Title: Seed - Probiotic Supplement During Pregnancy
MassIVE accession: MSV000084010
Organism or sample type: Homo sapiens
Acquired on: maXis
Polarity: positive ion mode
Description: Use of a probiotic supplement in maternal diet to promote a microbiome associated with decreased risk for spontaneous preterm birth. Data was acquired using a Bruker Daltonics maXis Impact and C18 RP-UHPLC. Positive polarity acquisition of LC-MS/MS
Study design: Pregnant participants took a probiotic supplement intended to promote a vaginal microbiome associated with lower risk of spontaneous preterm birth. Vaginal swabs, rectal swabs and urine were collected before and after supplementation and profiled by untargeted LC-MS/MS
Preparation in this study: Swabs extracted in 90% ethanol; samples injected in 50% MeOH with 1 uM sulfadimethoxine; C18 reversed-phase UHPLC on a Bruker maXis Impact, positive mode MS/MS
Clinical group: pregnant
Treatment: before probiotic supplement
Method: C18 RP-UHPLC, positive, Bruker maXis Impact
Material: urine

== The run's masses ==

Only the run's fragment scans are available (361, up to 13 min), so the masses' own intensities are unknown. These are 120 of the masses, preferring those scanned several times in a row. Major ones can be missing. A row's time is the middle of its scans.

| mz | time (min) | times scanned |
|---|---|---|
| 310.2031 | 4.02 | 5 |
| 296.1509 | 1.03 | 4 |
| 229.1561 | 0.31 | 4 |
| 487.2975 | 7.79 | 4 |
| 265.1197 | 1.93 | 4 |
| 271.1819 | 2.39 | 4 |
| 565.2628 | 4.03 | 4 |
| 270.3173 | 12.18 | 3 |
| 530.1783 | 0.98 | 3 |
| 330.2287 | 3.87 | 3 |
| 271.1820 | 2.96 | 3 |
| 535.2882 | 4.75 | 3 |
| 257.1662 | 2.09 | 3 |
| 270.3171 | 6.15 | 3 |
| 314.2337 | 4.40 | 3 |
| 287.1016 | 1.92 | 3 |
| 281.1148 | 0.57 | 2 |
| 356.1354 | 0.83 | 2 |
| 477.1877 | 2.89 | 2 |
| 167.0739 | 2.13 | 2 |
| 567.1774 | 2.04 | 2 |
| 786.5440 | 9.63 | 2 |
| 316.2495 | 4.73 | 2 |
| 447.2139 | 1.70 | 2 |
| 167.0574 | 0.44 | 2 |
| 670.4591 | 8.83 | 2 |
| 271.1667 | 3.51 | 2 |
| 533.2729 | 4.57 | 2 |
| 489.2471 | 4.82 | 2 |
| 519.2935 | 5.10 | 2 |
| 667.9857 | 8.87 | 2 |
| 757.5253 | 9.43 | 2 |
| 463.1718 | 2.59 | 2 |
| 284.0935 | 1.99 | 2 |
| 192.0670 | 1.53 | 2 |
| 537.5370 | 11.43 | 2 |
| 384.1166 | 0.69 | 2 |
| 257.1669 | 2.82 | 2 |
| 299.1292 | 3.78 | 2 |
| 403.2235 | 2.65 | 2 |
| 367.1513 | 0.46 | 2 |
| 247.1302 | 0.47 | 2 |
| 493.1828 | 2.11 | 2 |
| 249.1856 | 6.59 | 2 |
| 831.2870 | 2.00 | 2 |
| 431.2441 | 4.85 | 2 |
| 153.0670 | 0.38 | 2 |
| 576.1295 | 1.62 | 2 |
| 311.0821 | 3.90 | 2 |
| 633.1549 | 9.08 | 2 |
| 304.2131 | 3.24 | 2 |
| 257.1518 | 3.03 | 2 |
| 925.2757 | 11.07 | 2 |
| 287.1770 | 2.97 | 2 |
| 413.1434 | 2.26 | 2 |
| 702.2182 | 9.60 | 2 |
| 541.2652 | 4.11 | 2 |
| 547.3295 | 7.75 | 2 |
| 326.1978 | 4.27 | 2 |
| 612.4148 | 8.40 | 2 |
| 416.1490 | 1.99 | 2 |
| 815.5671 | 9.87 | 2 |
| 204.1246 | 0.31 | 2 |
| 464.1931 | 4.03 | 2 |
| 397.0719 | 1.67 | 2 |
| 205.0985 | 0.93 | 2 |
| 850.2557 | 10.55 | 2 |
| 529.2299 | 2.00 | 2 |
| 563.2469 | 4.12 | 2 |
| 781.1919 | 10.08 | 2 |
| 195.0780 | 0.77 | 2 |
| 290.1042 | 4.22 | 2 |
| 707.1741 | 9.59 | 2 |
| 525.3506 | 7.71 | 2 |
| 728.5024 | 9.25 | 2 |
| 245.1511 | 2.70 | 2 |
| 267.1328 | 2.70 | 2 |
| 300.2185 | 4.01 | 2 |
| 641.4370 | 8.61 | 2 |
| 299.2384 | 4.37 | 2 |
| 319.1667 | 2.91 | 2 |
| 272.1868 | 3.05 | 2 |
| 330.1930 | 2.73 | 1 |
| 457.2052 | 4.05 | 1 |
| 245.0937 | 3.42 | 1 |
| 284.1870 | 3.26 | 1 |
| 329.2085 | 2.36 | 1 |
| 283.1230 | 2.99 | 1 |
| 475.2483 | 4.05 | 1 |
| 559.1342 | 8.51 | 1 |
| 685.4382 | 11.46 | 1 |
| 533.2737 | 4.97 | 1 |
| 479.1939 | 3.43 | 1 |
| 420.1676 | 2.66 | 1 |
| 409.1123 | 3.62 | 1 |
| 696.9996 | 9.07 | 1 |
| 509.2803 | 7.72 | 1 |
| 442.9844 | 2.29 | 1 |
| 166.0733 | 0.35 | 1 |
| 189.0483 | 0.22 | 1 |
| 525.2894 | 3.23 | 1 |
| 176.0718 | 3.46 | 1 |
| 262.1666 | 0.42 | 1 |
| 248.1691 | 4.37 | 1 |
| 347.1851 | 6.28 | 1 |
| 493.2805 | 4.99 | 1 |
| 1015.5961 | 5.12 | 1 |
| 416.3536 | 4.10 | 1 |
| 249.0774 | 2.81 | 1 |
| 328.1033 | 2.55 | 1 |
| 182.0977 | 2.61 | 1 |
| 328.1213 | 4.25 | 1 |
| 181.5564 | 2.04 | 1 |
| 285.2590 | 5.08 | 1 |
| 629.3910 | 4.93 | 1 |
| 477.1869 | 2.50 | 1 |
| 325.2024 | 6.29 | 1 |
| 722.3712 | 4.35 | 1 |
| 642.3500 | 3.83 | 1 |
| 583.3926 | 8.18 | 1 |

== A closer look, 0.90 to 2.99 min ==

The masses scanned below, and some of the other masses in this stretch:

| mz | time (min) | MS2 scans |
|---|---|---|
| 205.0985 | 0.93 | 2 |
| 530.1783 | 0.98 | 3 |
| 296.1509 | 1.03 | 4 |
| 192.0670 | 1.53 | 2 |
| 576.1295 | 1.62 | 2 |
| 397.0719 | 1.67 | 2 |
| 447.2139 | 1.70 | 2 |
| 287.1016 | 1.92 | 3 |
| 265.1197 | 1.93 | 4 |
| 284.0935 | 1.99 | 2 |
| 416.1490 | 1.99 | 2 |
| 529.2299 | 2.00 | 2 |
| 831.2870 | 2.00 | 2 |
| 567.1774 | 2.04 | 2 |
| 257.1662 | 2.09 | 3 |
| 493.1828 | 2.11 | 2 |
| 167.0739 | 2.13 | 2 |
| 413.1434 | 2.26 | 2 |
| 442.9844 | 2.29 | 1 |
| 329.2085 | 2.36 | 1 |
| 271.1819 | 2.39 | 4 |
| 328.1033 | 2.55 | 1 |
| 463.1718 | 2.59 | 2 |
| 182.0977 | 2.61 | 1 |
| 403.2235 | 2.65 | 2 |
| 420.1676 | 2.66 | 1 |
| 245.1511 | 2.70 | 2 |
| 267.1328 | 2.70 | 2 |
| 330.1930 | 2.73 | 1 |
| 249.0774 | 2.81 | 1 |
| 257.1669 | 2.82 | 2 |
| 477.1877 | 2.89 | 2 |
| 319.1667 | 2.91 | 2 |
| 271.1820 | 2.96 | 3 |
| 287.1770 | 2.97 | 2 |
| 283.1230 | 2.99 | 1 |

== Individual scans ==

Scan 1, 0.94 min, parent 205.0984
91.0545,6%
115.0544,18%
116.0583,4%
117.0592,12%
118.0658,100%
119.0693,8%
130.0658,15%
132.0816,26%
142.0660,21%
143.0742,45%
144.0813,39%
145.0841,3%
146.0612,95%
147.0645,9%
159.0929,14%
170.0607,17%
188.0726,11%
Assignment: [M+H]+, C11H12N2O2, NC(Cc1c[nH]c2ccccc12)C(=O)O, Tryptophan [level 2]. (Organoheterocyclic compounds > Indoles and derivatives).
Assigned peaks: 91.0545 = C7H7+ | 115.0544 = C9H7+ | 118.0658 = C8H8N+ (*c1c[nH]c2ccccc12) | 130.0658 = C9H8N+ indolylmethyl (quinolinium) | 132.0816 = C9H10N+ (*Cc1c[nH]c2ccccc12) | 142.0660 = C10H8N+ | 143.0742 = C10H9N+• | 144.0813 = C10H10N+ | 146.0612 = C9H8NO+ | 159.0929 = C10H11N2+ tryptophan immonium | 170.0607 = C11H8NO+

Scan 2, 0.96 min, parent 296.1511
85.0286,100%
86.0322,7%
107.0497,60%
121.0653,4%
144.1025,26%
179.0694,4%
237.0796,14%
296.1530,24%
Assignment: Composition C15H22NO5+; not identified further. Confidence 1.00. Class: Fatty Acyls.
Candidates for C15H21NO5 [M+H]+, with the chance of each: 4-hydroxyphenylacetoylcarnitine, C[N+](C)(C)CC(CC(=O)[O-])OC(=O)Cc1ccc(O)cc1 (0.28) | C[N+](C)(C)CC(CC(=O)[O-])OC(=O)Cc1cccc(O)c1 (in silico) (0.03) | not listed (0.69)
Assigned peaks: 85.0286 = C4H5O2+ | 107.0497 = C7H7O+ | 144.1025 = C7H14NO2+ | 296.1530 = precursor

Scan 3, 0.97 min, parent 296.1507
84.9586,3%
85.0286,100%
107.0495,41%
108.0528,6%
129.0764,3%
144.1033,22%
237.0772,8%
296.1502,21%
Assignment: Composition C15H22NO5+; not identified further. Confidence 1.00. Class: Fatty Acyls.
Candidates for C15H21NO5 [M+H]+, with the chance of each: 4-hydroxyphenylacetoylcarnitine, C[N+](C)(C)CC(CC(=O)[O-])OC(=O)Cc1ccc(O)cc1 (0.28) | C[N+](C)(C)CC(CC(=O)[O-])OC(=O)Cc1cccc(O)c1 (in silico) (0.03) | not listed (0.69)
Assigned peaks: 85.0286 = C4H5O2+ | 107.0495 = C7H7O+ | 144.1033 = C7H14NO2+ | 237.0772 = C12H13O5+ | 296.1502 = precursor

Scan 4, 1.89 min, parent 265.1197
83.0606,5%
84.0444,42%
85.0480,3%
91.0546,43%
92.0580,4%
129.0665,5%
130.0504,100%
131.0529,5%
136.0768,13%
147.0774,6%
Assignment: Neutral formula C13H16N2O4 ([M+H]+); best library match Phenylacetylglutamine, SMILES NC(=O)CCC(NC(=O)Cc1ccccc1)C(=O)O. Belongs to Organic acids and derivatives > Carboxylic acids and derivatives.
Assigned peaks: 83.0606 = C4H7N2+ | 84.0444 = C4H6NO+ | 91.0546 = C7H7+ benzyl/tropylium | 129.0665 = C5H9N2O2+ | 130.0504 = C5H8NO3+ (*C(CCC(N)=O)C(=O)O) | 136.0768 = C8H10NO+ (*NC(=O)Cc1ccccc1) | 147.0774 = C5H11N2O3+ (*NC(CCC(N)=O)C(=O)O)

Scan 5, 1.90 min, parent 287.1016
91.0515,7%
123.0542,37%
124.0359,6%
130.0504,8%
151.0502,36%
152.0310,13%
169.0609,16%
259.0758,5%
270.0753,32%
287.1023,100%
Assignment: Comes out with scan 4, and together they fit one molecule, C13H16N2O4, as [M+H]+ there and [M+Na]+ here. [M+Na]+, C13H16N2O4, O=C(Cc1ccccc1)NC(CCC(N)=O)C(=O)O, Phenylacetylglutamine [level 2]. Compound class: Organic acids and derivatives > Carboxylic acids and derivatives.
Assigned peaks: 123.0542 = C4H8N2NaO+ | 151.0502 = C7H7N2O2+ | 169.0609 = C7H9N2O3+ | 270.0753 = C13H13NNaO4+ | 287.1023 = precursor

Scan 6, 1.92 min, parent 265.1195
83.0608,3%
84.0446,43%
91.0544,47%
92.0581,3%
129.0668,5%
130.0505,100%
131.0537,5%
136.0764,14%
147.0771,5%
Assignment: Phenylacetylglutamine, C13H16N2O4, [M+H]+, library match (level 2). SMILES NC(=O)CCC(NC(=O)Cc1ccccc1)C(=O)O. Belongs to Carboxylic acids and derivatives.
Assigned peaks: 83.0608 = C4H7N2+ | 84.0446 = C4H6NO+ | 91.0544 = C7H7+ benzyl/tropylium | 129.0668 = C5H9N2O2+ | 130.0505 = C5H8NO3+ (*C(CCC(N)=O)C(=O)O) | 136.0764 = C8H10NO+ (*NC(=O)Cc1ccccc1) | 147.0771 = C5H11N2O3+ (*NC(CCC(N)=O)C(=O)O)

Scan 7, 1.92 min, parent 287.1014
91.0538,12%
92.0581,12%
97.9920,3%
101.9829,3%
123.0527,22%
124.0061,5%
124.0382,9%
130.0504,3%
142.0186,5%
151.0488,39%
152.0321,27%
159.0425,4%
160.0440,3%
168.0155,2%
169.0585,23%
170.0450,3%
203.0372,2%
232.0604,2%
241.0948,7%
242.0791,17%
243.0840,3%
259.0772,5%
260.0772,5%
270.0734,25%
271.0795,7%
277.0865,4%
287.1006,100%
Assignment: Comes out with scan 4, and the two masses fit one molecule, C13H16N2O4, as [M+H]+ there and [M+Na]+ here. Phenylacetylglutamine, NC(=O)CCC(NC(=O)Cc1ccccc1)C(=O)O; C13H16N2O4, [M+Na]+. No standard was run. Confidence 0.95. Class: Carboxylic acids and derivatives.
Candidates for C13H16N2O4 [M+Na]+, with the chance of each: Phenylacetylglutamine, NC(=O)CCC(NC(=O)Cc1ccccc1)C(=O)O (0.95) | not listed (0.05)
Assigned peaks: 91.0538 = C7H7+ benzyl/tropylium | 101.9829 = C2NO4+ | 123.0527 = C4H8N2NaO+ | 124.0382 = C4H7NNaO2+ | 130.0504 = C5H8NO3+ (*C(CCC(N)=O)C(=O)O) | 151.0488 = C5H8N2NaO2+ | 152.0321 = C5H7NNaO3+ | 159.0425 = C8H8NaO2+ | 169.0585 = C5H10N2NaO3+ | 170.0450 = C7H8NO4+ | 242.0791 = C12H13NNaO3+ | 260.0772 = C11H13N2NaO4+• | 287.1006 = precursor

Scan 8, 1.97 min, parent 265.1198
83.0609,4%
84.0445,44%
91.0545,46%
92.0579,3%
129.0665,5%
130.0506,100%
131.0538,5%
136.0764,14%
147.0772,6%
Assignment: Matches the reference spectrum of Phenylacetylglutamine. Formula C13H16N2O4, ion [M+H]+, structure NC(=O)CCC(NC(=O)Cc1ccccc1)C(=O)O. (Organic acids and derivatives > Carboxylic acids and derivatives).
Assigned peaks: 83.0609 = C4H7N2+ | 84.0445 = C4H6NO+ | 91.0545 = C7H7+ benzyl/tropylium | 129.0665 = C5H9N2O2+ | 130.0506 = C5H8NO3+ (*C(CCC(N)=O)C(=O)O) | 136.0764 = C8H10NO+ (*NC(=O)Cc1ccccc1) | 147.0772 = C5H11N2O3+ (*NC(CCC(N)=O)C(=O)O)

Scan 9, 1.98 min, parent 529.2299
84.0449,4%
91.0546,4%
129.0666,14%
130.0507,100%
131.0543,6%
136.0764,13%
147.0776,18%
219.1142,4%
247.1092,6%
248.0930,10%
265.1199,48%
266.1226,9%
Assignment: Composition C26H33N4O8+; not identified further. Confidence 1.00. Class: Carboxylic acids and derivatives.
Assigned peaks: 91.0546 = C7H7+ | 129.0666 = C5H9N2O2+ | 130.0507 = C5H8NO3+ | 136.0764 = C8H10NO+ | 147.0776 = C5H11N2O3+ | 247.1092 = C13H15N2O3+ | 248.0930 = C13H14NO4+ | 265.1199 = C13H17N2O4+

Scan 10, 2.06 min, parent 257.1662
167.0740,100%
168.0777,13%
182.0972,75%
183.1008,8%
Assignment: Likely formula C16H20N2O ([M+H]+, ion C16H21N2O+). Confidence 0.99.
Candidates for C16H20N2O [M+H]+, with the chance of each: N-methyl-2-(1-phenyl-1-pyridin-2-ylethoxy)ethanamine, CNCCOC(C)(c1ccccc1)c1ccccn1 (0.24) | not listed (0.76)
Assigned peaks: 167.0740 = C12H9N+• | 182.0972 = C13H12N+

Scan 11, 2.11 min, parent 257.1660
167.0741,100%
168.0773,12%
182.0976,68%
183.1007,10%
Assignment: Likely formula C16H20N2O ([M+H]+, ion C16H21N2O+). Confidence 0.99.
Candidates for C16H20N2O [M+H]+, with the chance of each: N-methyl-2-(1-phenyl-1-pyridin-2-ylethoxy)ethanamine, CNCCOC(C)(c1ccccc1)c1ccccn1 (0.24) | not listed (0.76)
Assigned peaks: 167.0741 = C12H9N+• | 182.0976 = C13H12N+

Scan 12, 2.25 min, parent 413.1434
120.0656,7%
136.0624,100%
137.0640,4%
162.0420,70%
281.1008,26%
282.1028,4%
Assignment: [M+H]+ of N6-Threonylcarbamoyladenosine (C15H20N6O8); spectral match. CC(O)C(NC(=O)Nc1ncnc2c1ncn2C1OC(CO)C(O)C1O)C(=O)O. Class: Nucleosides, nucleotides, and analogues / Purine nucleosides.
Assigned peaks: 120.0656 = C4H10NO3+ (*NC(C(=O)O)C(C)O) | 136.0624 = C5H6N5+ protonated adenine | 162.0420 = C6H4N5O+ | 281.1008 = C10H13N6O4+ (*n1cnc2c(NC(=O)NC(C(=O)O)C(C)O)ncnc21)

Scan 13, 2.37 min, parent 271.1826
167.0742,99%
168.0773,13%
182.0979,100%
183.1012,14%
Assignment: Doxylamine, CN(C)CCOC(C)(c1ccccc1)c1ccccn1; C17H22N2O, [M+H]+. No standard was run. Confidence 0.91. Class: Benzene and substituted derivatives.
Candidates for C17H22N2O [M+H]+, with the chance of each: Doxylamine, CN(C)CCOC(C)(c1ccccc1)c1ccccn1 (0.91) | not listed (0.09)
Assigned peaks: 167.0742 = C12H9N+• | 182.0979 = C13H12N+ (*C(C)(c1ccccc1)c1ccccn1)

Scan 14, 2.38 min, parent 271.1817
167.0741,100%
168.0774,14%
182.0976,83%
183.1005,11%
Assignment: Doxylamine, CN(C)CCOC(C)(c1ccccc1)c1ccccn1; C17H22N2O, [M+H]+. No standard was run. Confidence 0.91. Class: Benzene and substituted derivatives.
Candidates for C17H22N2O [M+H]+, with the chance of each: Doxylamine, CN(C)CCOC(C)(c1ccccc1)c1ccccn1 (0.91) | not listed (0.09)
Assigned peaks: 167.0741 = C12H9N+• | 182.0976 = C13H12N+ (*C(C)(c1ccccc1)c1ccccn1)

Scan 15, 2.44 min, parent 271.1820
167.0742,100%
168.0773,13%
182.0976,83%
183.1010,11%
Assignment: Doxylamine, CN(C)CCOC(C)(c1ccccc1)c1ccccn1; C17H22N2O, [M+H]+. No standard was run. Confidence 0.91. Class: Benzene and substituted derivatives.
Candidates for C17H22N2O [M+H]+, with the chance of each: Doxylamine, CN(C)CCOC(C)(c1ccccc1)c1ccccn1 (0.91) | not listed (0.09)
Assigned peaks: 167.0742 = C12H9N+• | 182.0976 = C13H12N+ (*C(C)(c1ccccc1)c1ccccn1)

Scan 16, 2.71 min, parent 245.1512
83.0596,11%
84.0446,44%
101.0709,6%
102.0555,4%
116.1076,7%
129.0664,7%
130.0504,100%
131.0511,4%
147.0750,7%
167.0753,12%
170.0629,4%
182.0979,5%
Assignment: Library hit: CCCCCC(=O)NC(CCC(N)=O)C(=O)O; C11H20N2O4; [M+H]+.
Assigned peaks: 84.0446 = C4H6NO+ | 101.0709 = C4H9N2O+ | 102.0555 = C4H8NO2+ | 116.1076 = C6H14NO+ (*NC(=O)CCCCC) | 129.0664 = C5H9N2O2+ | 130.0504 = C5H8NO3+ (*C(CCC(N)=O)C(=O)O)

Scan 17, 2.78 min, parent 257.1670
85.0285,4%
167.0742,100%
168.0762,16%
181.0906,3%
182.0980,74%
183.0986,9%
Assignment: Likely formula C16H20N2O ([M+H]+, ion C16H21N2O+). Confidence 0.99.
Candidates for C16H20N2O [M+H]+, with the chance of each: N-methyl-2-(1-phenyl-1-pyridin-2-ylethoxy)ethanamine, CNCCOC(C)(c1ccccc1)c1ccccn1 (0.24) | not listed (0.76)
Assigned peaks: 167.0742 = C12H9N+• | 182.0980 = C13H12N+

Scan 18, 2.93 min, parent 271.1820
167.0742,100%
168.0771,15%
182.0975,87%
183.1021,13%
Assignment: [M+H]+ of Doxylamine (C17H22N2O); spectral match. C(CN(C)C)OC(C)(c1ccccc1)c1ccccn1. Belongs to Benzenoids / Benzene and substituted derivatives.
Assigned peaks: 167.0742 = C12H9N+• | 182.0975 = C13H12N+ (*C(C)(c1ccccc1)c1ccccn1)

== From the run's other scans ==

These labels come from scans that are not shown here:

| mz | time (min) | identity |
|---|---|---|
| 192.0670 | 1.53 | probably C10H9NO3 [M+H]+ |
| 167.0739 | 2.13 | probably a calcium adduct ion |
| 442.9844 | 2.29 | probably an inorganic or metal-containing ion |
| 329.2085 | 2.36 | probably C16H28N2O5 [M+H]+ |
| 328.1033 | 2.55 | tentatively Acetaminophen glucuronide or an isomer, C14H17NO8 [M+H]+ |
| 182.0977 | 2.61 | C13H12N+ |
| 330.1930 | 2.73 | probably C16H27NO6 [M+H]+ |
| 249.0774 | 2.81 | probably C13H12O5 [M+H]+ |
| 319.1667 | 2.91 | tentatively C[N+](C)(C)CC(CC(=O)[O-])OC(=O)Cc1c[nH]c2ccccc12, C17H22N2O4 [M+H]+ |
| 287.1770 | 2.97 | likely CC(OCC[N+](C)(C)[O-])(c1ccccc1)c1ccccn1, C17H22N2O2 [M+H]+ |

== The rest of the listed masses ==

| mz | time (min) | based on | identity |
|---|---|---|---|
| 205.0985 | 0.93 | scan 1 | putatively Tryptophan, C11H12N2O2 [M+H]+ |
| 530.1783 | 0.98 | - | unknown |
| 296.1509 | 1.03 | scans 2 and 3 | C15H22NO5+ |
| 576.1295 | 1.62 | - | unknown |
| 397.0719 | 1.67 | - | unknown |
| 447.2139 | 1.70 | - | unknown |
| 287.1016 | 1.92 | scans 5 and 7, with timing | probably [M+Na]+ of the molecule that gives 265.1197 (putatively Phenylacetylglutamine) |
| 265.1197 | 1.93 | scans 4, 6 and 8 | putatively Phenylacetylglutamine, C13H16N2O4 [M+H]+ |
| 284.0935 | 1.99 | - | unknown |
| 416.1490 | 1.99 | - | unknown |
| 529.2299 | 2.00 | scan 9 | C26H33N4O8+ |
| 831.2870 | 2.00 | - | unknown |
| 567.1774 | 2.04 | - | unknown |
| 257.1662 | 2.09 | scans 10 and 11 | probably C16H20N2O [M+H]+ |
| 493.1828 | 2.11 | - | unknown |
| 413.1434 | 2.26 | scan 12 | putatively N6-Threonylcarbamoyladenosine, C15H20N6O8 [M+H]+ |
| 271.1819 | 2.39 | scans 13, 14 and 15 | Doxylamine, C17H22N2O [M+H]+ |
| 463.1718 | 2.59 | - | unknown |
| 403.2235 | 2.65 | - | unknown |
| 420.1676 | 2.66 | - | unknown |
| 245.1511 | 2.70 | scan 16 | putatively CCCCCC(=O)NC(CCC(N)=O)C(=O)O, C11H20N2O4 [M+H]+ |
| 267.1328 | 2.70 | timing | probably [M+Na]+ of the molecule that gives 245.1511 (putatively CCCCCC(=O)NC(CCC(N)=O)C(=O)O) |
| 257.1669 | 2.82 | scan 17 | probably C16H20N2O [M+H]+ |
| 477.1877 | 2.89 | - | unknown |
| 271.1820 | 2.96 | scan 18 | putatively Doxylamine, C17H22N2O [M+H]+ |
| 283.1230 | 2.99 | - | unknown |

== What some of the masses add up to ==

- At 1.93 min, 2 masses probably come from one molecule, putatively Phenylacetylglutamine (C13H16N2O4): 265.1197 [M+H]+ and 287.1016 [M+Na]+.
- At 2.70 min, 2 masses probably come from one molecule, putatively CCCCCC(=O)NC(CCC(N)=O)C(=O)O (C11H20N2O4): 245.1511 [M+H]+ and 267.1328 [M+Na]+.